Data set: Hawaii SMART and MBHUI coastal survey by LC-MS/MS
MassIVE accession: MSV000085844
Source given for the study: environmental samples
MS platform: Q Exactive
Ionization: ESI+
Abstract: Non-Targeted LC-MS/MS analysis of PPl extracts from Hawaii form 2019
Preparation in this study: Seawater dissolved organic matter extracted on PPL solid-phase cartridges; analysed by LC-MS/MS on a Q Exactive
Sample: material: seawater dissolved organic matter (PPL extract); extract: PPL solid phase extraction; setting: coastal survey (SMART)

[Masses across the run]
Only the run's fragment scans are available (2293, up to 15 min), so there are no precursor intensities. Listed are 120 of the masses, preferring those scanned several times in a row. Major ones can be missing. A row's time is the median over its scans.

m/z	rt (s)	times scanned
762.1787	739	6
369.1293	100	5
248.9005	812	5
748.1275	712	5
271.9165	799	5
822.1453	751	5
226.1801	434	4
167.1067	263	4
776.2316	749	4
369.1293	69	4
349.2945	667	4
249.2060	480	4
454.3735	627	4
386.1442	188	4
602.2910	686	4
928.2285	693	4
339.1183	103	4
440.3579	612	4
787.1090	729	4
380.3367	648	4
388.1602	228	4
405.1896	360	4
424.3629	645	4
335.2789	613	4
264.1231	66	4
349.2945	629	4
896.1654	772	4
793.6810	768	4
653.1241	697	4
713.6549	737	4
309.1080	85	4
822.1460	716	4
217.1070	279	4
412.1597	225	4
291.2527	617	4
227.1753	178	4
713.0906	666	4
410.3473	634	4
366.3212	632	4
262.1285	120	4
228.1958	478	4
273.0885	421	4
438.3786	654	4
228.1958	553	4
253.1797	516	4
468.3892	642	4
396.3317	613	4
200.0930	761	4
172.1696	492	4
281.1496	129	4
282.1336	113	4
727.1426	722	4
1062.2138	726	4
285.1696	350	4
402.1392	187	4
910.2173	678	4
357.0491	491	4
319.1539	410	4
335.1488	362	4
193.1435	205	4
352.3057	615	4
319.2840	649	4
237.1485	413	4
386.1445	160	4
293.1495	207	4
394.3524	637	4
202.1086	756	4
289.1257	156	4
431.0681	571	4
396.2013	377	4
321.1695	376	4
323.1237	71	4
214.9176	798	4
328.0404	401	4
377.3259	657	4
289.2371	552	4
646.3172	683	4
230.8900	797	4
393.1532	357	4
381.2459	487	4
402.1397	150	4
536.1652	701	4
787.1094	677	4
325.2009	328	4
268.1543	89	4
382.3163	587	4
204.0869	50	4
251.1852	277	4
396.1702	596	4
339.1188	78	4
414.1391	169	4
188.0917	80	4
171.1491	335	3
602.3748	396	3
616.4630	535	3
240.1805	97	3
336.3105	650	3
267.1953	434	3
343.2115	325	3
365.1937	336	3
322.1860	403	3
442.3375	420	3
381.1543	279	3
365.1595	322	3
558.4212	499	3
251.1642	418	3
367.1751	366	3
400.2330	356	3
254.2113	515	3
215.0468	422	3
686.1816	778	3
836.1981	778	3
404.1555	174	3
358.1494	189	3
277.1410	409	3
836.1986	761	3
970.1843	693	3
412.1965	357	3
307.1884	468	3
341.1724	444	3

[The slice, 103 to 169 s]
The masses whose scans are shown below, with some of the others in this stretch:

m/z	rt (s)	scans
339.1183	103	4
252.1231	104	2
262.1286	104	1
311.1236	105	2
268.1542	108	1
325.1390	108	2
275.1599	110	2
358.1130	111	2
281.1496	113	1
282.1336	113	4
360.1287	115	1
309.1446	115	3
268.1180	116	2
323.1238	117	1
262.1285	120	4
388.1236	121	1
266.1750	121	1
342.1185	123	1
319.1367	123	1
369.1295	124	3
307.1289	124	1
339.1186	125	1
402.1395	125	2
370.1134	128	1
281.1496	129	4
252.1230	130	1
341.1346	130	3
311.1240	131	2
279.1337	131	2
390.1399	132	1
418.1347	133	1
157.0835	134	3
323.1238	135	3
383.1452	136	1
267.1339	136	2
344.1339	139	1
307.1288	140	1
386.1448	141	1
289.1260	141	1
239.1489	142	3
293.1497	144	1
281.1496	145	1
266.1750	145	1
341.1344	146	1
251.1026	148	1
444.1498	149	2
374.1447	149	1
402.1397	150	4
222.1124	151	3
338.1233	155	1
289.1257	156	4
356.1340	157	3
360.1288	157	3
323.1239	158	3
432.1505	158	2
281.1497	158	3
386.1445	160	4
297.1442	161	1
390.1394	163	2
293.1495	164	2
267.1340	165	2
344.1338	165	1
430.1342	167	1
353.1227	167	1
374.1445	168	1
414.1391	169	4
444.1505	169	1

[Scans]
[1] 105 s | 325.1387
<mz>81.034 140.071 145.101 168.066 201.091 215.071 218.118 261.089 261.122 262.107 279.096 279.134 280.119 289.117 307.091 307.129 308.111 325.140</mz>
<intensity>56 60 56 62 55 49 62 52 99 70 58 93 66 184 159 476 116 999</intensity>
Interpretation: Composition C15H21N2O6+; not identified further.
Annotated peaks:
  325.140: precursor
  307.129: C15H19N2O5+ (H2O lost)
  280.119: C14H18NO5+ (CH3NO lost)
  279.134: C14H19N2O4+ (CH2O2 lost)
  218.118: C13H16NO2+
  215.071: C13H11O3+
  201.091: C13H13O2+
  168.066: C8H10NO3+
  145.101: C11H13+
  140.071: C7H10NO2+
  81.034: C5H5O+

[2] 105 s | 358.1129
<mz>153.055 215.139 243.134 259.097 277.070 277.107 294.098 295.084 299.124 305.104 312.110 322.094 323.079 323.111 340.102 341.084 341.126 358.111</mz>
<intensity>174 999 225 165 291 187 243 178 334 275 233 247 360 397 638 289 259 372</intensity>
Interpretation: Tentative composition C15H20NO9+.

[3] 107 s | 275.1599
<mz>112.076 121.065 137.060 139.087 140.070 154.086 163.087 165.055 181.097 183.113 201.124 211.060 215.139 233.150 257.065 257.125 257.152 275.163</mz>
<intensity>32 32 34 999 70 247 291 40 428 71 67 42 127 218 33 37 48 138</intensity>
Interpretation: Composition C12H23N2O5+; not identified further.
Annotated peaks:
  275.163: precursor
  233.150: C10H21N2O4+ (C2H2O lost)
  215.139: C10H19N2O3+ (C2H4O2 lost)
  201.124: C9H17N2O3+ (C3H6O2 lost)
  183.113: C9H15N2O2+ (C3H8O3 lost)
  181.097: C9H13N2O2+
  165.055: C9H9O3+
  163.087: C9H11N2O+
  154.086: C8H12NO2+
  140.070: C7H10NO2+
  139.087: C7H11N2O+

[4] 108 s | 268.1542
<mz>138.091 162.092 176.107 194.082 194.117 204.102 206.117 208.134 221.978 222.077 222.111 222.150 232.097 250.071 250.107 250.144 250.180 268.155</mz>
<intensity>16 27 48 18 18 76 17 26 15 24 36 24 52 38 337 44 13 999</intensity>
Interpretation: Composition C14H22NO4+; not identified further.

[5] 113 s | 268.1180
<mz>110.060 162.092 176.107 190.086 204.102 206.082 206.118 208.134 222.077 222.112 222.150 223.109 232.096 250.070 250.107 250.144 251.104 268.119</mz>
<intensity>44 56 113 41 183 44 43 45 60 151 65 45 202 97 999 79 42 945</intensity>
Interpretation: C13H18NO5+; most likely C13H17NO5 as [M+H]+. No structure assigned.

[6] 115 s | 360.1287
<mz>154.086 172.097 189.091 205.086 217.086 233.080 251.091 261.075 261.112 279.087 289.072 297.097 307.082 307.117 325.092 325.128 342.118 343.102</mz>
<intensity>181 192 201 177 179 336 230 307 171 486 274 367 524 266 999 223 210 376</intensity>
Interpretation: C15H22NO9+; most likely C15H18O9 as [M+NH4]+. No structure assigned.
Annotated peaks:
  325.092: C15H17O8+ (H2O + NH3 lost)
  307.082: C15H15O7+ (2 H2O + NH3 lost)
  297.097: C14H17O7+ (CH5NO2 lost)
  289.072: C15H13O6+
  279.087: C14H15O6+
  251.091: C13H15O5+
  217.086: C13H13O3+
  205.086: C12H13O3+
  189.091: C12H13O2+
  172.097: C8H14NO3+
  154.086: C8H12NO2+

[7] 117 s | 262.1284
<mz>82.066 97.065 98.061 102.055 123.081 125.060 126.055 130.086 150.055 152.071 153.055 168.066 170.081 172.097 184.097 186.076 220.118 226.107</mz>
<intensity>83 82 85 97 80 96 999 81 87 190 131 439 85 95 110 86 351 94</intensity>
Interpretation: Composition C11H20NO6+; not identified further.
Annotated peaks:
  220.118: C9H18NO5+ (C2H2O lost)
  186.076: C8H12NO4+ (C3H8O2 lost)
  184.097: C9H14NO3+ (C2H6O3 lost)
  172.097: C8H14NO3+ (C3H6O3 lost)
  170.081: C8H12NO3+ (C3H8O3 lost)
  168.066: C8H10NO3+
  153.055: C8H9O3+
  152.071: C8H10NO2+
  150.055: C8H8NO2+
  130.086: C6H12NO2+
  126.055: C6H8NO2+
  125.060: C7H9O2+
  123.081: C8H11O+
  102.055: C4H8NO2+
  98.061: C5H8NO+
  97.065: C6H9O+
  82.066: C5H8N+

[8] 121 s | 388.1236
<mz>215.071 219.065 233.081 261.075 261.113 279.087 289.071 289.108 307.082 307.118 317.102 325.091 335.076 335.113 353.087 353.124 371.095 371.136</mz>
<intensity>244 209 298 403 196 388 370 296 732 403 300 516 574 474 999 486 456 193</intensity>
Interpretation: C16H22NO10+; most likely C16H18O10 as [M+NH4]+. No structure assigned.
Annotated peaks:
  353.087: C16H17O9+ (H2O + NH3 lost)
  307.082: C15H15O7+
  289.071: C15H13O6+
  279.087: C14H15O6+
  261.113: C15H17O4+
  233.081: C13H13O4+
  219.065: C12H11O4+
  215.071: C13H11O3+

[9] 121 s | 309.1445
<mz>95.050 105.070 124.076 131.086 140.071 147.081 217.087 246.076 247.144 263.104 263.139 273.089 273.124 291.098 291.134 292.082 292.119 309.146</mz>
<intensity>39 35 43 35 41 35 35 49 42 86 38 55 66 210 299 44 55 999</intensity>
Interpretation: Composition C15H21N2O5+; not identified further.
Annotated peaks:
  309.146: precursor
  292.119: C15H18NO5+ (NH3 lost)
  291.134: C15H19N2O4+ (H2O lost)
  273.124: C15H17N2O3+ (2 H2O lost)
  263.104: C13H15N2O4+ (C2H6O lost)
  247.144: C14H19N2O2+ (CH2O3 lost)
  246.076: C13H12NO4+
  217.087: C13H13O3+ (C2H8N2O2 lost)
  147.081: C10H11O+
  140.071: C7H10NO2+
  131.086: C10H11+
  124.076: C7H10NO+
  105.070: C8H9+
  95.050: C6H7O+

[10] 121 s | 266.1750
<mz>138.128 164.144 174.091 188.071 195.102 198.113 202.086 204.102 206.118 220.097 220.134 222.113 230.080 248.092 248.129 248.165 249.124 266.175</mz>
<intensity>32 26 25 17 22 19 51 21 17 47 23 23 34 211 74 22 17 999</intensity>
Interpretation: Composition C15H24NO3+; not identified further.

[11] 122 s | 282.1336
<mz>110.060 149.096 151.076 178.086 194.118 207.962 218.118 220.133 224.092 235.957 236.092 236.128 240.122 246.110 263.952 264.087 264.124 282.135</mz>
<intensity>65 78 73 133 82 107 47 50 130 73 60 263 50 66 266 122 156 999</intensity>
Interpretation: C14H20NO5+; most likely C14H19NO5 as [M+H]+. No structure assigned.
Annotated peaks:
  282.135: precursor
  264.124: C14H18NO4+ (H2O lost)
  236.128: C13H18NO3+ (CH2O2 lost)
  236.092: C12H14NO4+ (C2H6O lost)
  224.092: C11H14NO4+ (C3H6O lost)
  220.133: C13H18NO2+ (CH2O3 lost)
  218.118: C13H16NO2+ (CH2O2 + H2O lost)
  194.118: C11H16NO2+ (C3H4O3 lost)
  178.086: C10H12NO2+
  151.076: C9H11O2+
  149.096: C10H13O+
  110.060: C6H8NO+

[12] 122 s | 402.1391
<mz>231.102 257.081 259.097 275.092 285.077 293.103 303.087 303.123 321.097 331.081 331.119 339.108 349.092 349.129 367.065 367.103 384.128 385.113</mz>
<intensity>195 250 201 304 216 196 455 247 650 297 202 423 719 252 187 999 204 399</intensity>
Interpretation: C17H24NO10+; most likely C17H20O10 as [M+NH4]+. No structure assigned.
Annotated peaks:
  385.113: C17H21O10+ (NH3 lost)
  367.103: C17H19O9+ (H2O + NH3 lost)
  349.092: C17H17O8+ (2 H2O + NH3 lost)
  339.108: C16H19O8+ (CH5NO2 lost)
  321.097: C16H17O7+
  303.087: C16H15O6+
  293.103: C15H17O6+
  285.077: C16H13O5+
  275.092: C15H15O5+
  259.097: C15H15O4+
  257.081: C15H13O4+
  231.102: C14H15O3+

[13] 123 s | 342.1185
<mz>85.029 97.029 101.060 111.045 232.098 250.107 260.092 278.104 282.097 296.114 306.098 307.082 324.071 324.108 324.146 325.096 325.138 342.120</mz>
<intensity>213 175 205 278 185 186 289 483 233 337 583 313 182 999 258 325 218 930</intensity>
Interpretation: Composition C15H20NO8+; not identified further.
Annotated peaks:
  342.120: precursor
  324.108: C15H18NO7+ (H2O lost)
  307.082: C15H15O7+ (H2O + NH3 lost)
  306.098: C15H16NO6+ (2 H2O lost)
  296.114: C14H18NO6+ (CH2O2 lost)
  282.097: C13H16NO6+ (C2H4O2 lost)
  278.104: C14H16NO5+ (CH2O2 + H2O lost)
  260.092: C14H14NO4+
  250.107: C13H16NO4+ (C2H4O4 lost)
  232.098: C13H14NO3+
  111.045: C6H7O2+
  101.060: C5H9O2+
  97.029: C5H5O2+
  85.029: C4H5O2+

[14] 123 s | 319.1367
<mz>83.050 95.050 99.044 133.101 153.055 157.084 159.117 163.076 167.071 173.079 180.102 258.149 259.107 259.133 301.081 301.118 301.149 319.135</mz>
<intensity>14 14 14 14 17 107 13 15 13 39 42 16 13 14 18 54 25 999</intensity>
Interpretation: Mass differences fit C6H10O4 to 173.079, C6H10O5 to 157.084. Small ions: 159.117 C12H15+, 153.055 C8H9O3+, 133.101 C10H13+, 99.044 C5H7O2+, 95.050 C6H7O+, 83.050 C5H7O+. Formula: undetermined. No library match.

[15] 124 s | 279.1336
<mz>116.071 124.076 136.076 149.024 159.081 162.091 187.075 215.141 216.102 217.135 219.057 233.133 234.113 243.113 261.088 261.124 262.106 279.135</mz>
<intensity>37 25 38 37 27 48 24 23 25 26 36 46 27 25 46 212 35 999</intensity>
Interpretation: Tentative composition C14H19N2O4+.
Annotated peaks:
  279.135: precursor
  261.124: C14H17N2O3+ (H2O lost)
  243.113: C14H15N2O2+ (2 H2O lost)
  234.113: C13H16NO3+ (CH3NO lost)
  217.135: C13H17N2O+ (CH2O3 lost)
  216.102: C13H14NO2+ (CH5NO2 lost)
  187.075: C12H11O2+ (C2H8N2O2 lost)
  159.081: C11H11O+
  149.024: C8H5O3+
  136.076: C8H10NO+
  124.076: C7H10NO+
  116.071: C5H10NO2+

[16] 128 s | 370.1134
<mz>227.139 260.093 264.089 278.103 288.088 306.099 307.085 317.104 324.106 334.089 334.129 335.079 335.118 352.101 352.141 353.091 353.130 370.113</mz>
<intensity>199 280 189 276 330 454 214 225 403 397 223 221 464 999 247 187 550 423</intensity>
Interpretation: Tentative composition C16H20NO9+.

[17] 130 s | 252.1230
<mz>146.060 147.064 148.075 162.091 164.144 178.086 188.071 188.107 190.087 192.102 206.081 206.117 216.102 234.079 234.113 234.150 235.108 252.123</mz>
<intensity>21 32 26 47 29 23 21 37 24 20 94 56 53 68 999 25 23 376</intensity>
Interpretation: C13H18NO4+; most likely C13H17NO4 as [M+H]+. No structure assigned.
Annotated peaks:
  252.123: precursor
  234.113: C13H16NO3+ (H2O lost)
  216.102: C13H14NO2+ (2 H2O lost)
  206.117: C12H16NO2+ (CH2O2 lost)
  206.081: C11H12NO3+ (C2H6O lost)
  162.091: C10H12NO+ (C3H6O3 lost)

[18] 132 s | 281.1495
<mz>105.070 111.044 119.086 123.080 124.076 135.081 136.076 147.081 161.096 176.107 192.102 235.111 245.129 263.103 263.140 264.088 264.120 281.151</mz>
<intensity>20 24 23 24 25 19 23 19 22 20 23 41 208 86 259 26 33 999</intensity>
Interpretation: Composition C14H21N2O4+; not identified further.
Annotated peaks:
  281.151: precursor
  263.140: C14H19N2O3+ (H2O lost)
  245.129: C14H17N2O2+ (2 H2O lost)
  192.102: C11H14NO2+ (C3H7NO2 lost)
  176.107: C11H14NO+
  161.096: C11H13O+
  147.081: C10H11O+
  136.076: C8H10NO+
  135.081: C9H11O+
  124.076: C7H10NO+
  123.080: C8H11O+
  119.086: C9H11+
  111.044: C6H7O2+
  105.070: C8H9+

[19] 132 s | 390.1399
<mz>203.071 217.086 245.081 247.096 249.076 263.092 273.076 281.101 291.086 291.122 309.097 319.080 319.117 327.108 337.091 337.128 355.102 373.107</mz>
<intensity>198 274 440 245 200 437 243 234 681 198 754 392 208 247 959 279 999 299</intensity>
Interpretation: C16H24NO10+; most likely C16H20O10 as [M+NH4]+. No structure assigned.
Annotated peaks:
  355.102: C16H19O9+ (H2O + NH3 lost)
  327.108: C15H19O8+ (CH5NO2 lost)
  309.097: C15H17O7+
  291.086: C15H15O6+
  273.076: C15H13O5+
  263.092: C14H15O5+
  249.076: C13H13O5+
  247.096: C14H15O4+
  245.081: C14H13O4+
  217.086: C13H13O3+
  203.071: C12H11O3+

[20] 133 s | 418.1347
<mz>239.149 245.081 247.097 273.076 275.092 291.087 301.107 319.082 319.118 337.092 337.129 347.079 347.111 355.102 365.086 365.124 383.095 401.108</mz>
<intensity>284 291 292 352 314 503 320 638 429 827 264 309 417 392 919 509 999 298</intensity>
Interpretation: Tentative composition C17H24NO11+.
Annotated peaks:
  401.108: C17H21O11+ (NH3 lost)
  355.102: C16H19O9+ (CH5NO2 lost)
  337.092: C16H17O8+
  319.082: C16H15O7+
  291.087: C15H15O6+
  275.092: C15H15O5+
  273.076: C15H13O5+
  247.097: C14H15O4+
  245.081: C14H13O4+

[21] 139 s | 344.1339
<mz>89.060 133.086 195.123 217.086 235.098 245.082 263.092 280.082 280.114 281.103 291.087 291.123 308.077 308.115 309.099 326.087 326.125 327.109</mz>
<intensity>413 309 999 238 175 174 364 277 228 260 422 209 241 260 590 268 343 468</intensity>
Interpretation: Composition C15H22NO8+; not identified further.
Annotated peaks:
  327.109: C15H19O8+ (NH3 lost)
  326.125: C15H20NO7+ (H2O lost)
  309.099: C15H17O7+ (H2O + NH3 lost)
  308.115: C15H18NO6+ (2 H2O lost)
  291.087: C15H15O6+ (2 H2O + NH3 lost)
  281.103: C14H17O6+ (CH5NO2 lost)
  280.082: C13H14NO6+
  263.092: C14H15O5+
  245.082: C14H13O4+
  235.098: C13H15O4+
  217.086: C13H13O3+
  133.086: C6H13O3+
  89.060: C4H9O2+

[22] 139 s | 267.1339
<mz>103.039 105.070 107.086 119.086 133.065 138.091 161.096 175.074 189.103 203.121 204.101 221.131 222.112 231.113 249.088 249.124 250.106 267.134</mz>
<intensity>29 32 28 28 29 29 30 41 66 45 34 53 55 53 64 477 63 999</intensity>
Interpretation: Composition C13H19N2O4+; not identified further.
Annotated peaks:
  267.134: precursor
  249.124: C13H17N2O3+ (H2O lost)
  231.113: C13H15N2O2+ (2 H2O lost)
  189.103: C11H13N2O+ (C2H6O3 lost)
  161.096: C11H13O+
  138.091: C8H12NO+
  133.065: C9H9O+
  119.086: C9H11+
  107.086: C8H11+
  105.070: C8H9+
  103.039: C4H7O3+

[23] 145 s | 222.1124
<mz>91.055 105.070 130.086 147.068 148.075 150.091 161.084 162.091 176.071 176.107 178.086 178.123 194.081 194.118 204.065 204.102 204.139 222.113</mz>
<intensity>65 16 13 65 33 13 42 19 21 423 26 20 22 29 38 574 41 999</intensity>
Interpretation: C12H16NO3+; most likely C12H15NO3 as [M+H]+. No structure assigned.
Annotated peaks:
  222.113: precursor
  204.102: C12H14NO2+ (H2O lost)
  194.118: C11H16NO2+ (CO lost)
  176.107: C11H14NO+ (CH2O2 lost)
  148.075: C9H10NO+ (C3H6O2 lost)
  147.068: C9H9NO+•
  91.055: C7H7+

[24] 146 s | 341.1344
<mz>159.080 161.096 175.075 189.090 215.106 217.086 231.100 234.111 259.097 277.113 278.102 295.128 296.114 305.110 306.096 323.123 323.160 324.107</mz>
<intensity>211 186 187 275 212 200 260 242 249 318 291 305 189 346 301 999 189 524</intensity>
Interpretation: Mass differences fit CH3NO to 296.114. Small ions: 159.080 C11H11O+. Formula: undetermined. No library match.

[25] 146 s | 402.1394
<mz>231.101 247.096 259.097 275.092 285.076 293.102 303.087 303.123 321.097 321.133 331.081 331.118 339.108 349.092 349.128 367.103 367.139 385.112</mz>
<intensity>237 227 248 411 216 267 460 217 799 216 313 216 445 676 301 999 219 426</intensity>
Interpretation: C17H24NO10+; most likely C17H20O10 as [M+NH4]+. No structure assigned.
Annotated peaks:
  367.103: C17H19O9+ (H2O + NH3 lost)
  349.092: C17H17O8+ (2 H2O + NH3 lost)
  339.108: C16H19O8+ (CH5NO2 lost)
  321.097: C16H17O7+
  303.087: C16H15O6+
  293.102: C15H17O6+
  285.076: C16H13O5+
  275.092: C15H15O5+
  259.097: C15H15O4+

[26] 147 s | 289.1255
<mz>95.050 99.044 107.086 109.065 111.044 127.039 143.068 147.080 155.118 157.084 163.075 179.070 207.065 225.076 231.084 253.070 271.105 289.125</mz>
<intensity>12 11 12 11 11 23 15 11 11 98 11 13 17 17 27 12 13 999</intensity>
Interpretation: Mass differences fit C5H8O4 to 157.084, C6H10O4 to 143.068. Small ions: 155.118 C8H15N2O+, 111.044 C6H7O2+, 109.065 C7H9O+, 107.086 C8H11+, 99.044 C5H7O2+, 95.050 C6H7O+. Tentative formulas, best first: C11H22NaO7+, score 0.14. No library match.

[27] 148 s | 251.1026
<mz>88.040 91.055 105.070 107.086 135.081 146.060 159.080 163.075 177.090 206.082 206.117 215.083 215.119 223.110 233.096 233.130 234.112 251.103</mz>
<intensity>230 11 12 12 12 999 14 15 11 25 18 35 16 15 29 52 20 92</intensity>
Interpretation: C12H15N2O4+; most likely C12H14N2O4 as [M+H]+. No structure assigned.
Annotated peaks:
  251.103: precursor
  146.060: C9H8NO+
  88.040: C3H6NO2+
Structure candidates for C12H14N2O4 [M+H]+, most likely first:
  COC(=O)C(N)CC1(O)C(=O)Nc2ccccc21 (in silico) 0.10
  none of these 0.90

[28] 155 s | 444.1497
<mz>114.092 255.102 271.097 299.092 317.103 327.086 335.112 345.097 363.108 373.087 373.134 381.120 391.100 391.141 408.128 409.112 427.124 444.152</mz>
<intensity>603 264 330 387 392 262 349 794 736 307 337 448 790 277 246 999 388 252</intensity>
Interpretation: Composition C19H26NO11+; not identified further.
Annotated peaks:
  444.152: precursor
  427.124: C19H23O11+ (NH3 lost)
  381.120: C18H21O9+ (CH5NO2 lost)
  363.108: C18H19O8+
  345.097: C18H17O7+
  317.103: C17H17O6+
  299.092: C17H15O5+
  271.097: C16H15O4+
  255.102: C16H15O3+

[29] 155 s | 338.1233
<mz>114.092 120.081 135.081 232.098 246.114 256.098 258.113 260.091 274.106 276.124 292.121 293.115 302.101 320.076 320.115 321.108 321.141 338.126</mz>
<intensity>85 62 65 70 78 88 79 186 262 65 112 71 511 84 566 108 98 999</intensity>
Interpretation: C16H20NO7+; most likely C16H19NO7 as [M+H]+. No structure assigned.
Annotated peaks:
  338.126: precursor
  320.115: C16H18NO6+ (H2O lost)
  276.124: C15H18NO4+ (CH2O3 lost)
  274.106: C12H18O7+•
  258.113: C15H16NO3+ (CH4O4 lost)
  256.098: C15H14NO3+
  246.114: C14H16NO3+ (C2H4O4 lost)
  232.098: C13H14NO3+
  135.081: C9H11O+
  120.081: C8H10N+
  114.092: C6H12NO+

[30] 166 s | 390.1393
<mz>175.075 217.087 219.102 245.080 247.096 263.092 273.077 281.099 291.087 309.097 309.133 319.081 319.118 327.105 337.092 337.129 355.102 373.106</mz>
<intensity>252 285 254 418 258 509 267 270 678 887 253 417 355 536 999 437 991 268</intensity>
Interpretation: Mass differences fit H2O + NH3 to 355.102. Formula: undetermined. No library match.

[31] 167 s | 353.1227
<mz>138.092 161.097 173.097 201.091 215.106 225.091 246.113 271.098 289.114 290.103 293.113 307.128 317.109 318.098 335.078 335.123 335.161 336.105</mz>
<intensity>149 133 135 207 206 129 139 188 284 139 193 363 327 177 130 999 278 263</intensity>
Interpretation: Small ions: 138.092 C8H12NO+. Formula: undetermined. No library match.

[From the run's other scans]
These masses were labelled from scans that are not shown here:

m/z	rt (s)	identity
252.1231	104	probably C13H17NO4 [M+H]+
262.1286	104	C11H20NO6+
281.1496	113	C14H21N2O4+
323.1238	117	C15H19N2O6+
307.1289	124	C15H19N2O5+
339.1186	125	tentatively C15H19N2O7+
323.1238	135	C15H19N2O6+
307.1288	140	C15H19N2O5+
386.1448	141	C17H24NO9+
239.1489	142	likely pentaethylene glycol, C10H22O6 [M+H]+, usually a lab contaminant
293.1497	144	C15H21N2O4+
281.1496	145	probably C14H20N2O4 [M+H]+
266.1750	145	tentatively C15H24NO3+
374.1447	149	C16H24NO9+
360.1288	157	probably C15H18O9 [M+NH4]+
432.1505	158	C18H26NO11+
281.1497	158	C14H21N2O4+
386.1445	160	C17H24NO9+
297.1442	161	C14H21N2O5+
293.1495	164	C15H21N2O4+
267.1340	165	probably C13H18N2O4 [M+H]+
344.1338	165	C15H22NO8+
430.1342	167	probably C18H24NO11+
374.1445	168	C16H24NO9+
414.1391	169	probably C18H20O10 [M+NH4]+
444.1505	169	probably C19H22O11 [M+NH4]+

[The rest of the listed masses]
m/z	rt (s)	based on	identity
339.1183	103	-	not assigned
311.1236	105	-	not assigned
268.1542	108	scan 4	probably C14H22NO4+
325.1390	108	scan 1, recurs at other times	C15H21N2O6+ (perhaps background, or a peak's tail)
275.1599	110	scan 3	C12H23N2O5+
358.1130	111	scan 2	tentatively C15H20NO9+
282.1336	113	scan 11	probably C14H19NO5 [M+H]+
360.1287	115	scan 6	probably C15H18O9 [M+NH4]+
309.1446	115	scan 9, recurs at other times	C15H21N2O5+ (perhaps background, or a peak's tail)
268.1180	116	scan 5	probably C13H17NO5 [M+H]+
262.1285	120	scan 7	C11H20NO6+
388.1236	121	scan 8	probably C16H18O10 [M+NH4]+
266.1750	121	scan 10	probably C15H24NO3+
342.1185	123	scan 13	C15H20NO8+
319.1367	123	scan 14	not assigned
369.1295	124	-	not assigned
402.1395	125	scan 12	probably C17H20O10 [M+NH4]+
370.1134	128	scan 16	tentatively C16H20NO9+
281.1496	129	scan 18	C14H21N2O4+
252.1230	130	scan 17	probably C13H17NO4 [M+H]+
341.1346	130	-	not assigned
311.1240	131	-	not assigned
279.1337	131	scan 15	tentatively C14H19N2O4+
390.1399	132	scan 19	probably C16H20O10 [M+NH4]+
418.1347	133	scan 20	tentatively C17H24NO11+
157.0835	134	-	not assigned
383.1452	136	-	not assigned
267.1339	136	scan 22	C13H19N2O4+
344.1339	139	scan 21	C15H22NO8+
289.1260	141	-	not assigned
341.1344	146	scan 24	not assigned
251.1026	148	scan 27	probably C12H14N2O4 [M+H]+
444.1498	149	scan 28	C19H26NO11+
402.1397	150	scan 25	probably C17H20O10 [M+NH4]+
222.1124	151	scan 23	probably C12H15NO3 [M+H]+
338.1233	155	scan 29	probably C16H19NO7 [M+H]+
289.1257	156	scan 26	not assigned
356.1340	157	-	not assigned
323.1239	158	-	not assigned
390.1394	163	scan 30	not assigned
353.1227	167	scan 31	not assigned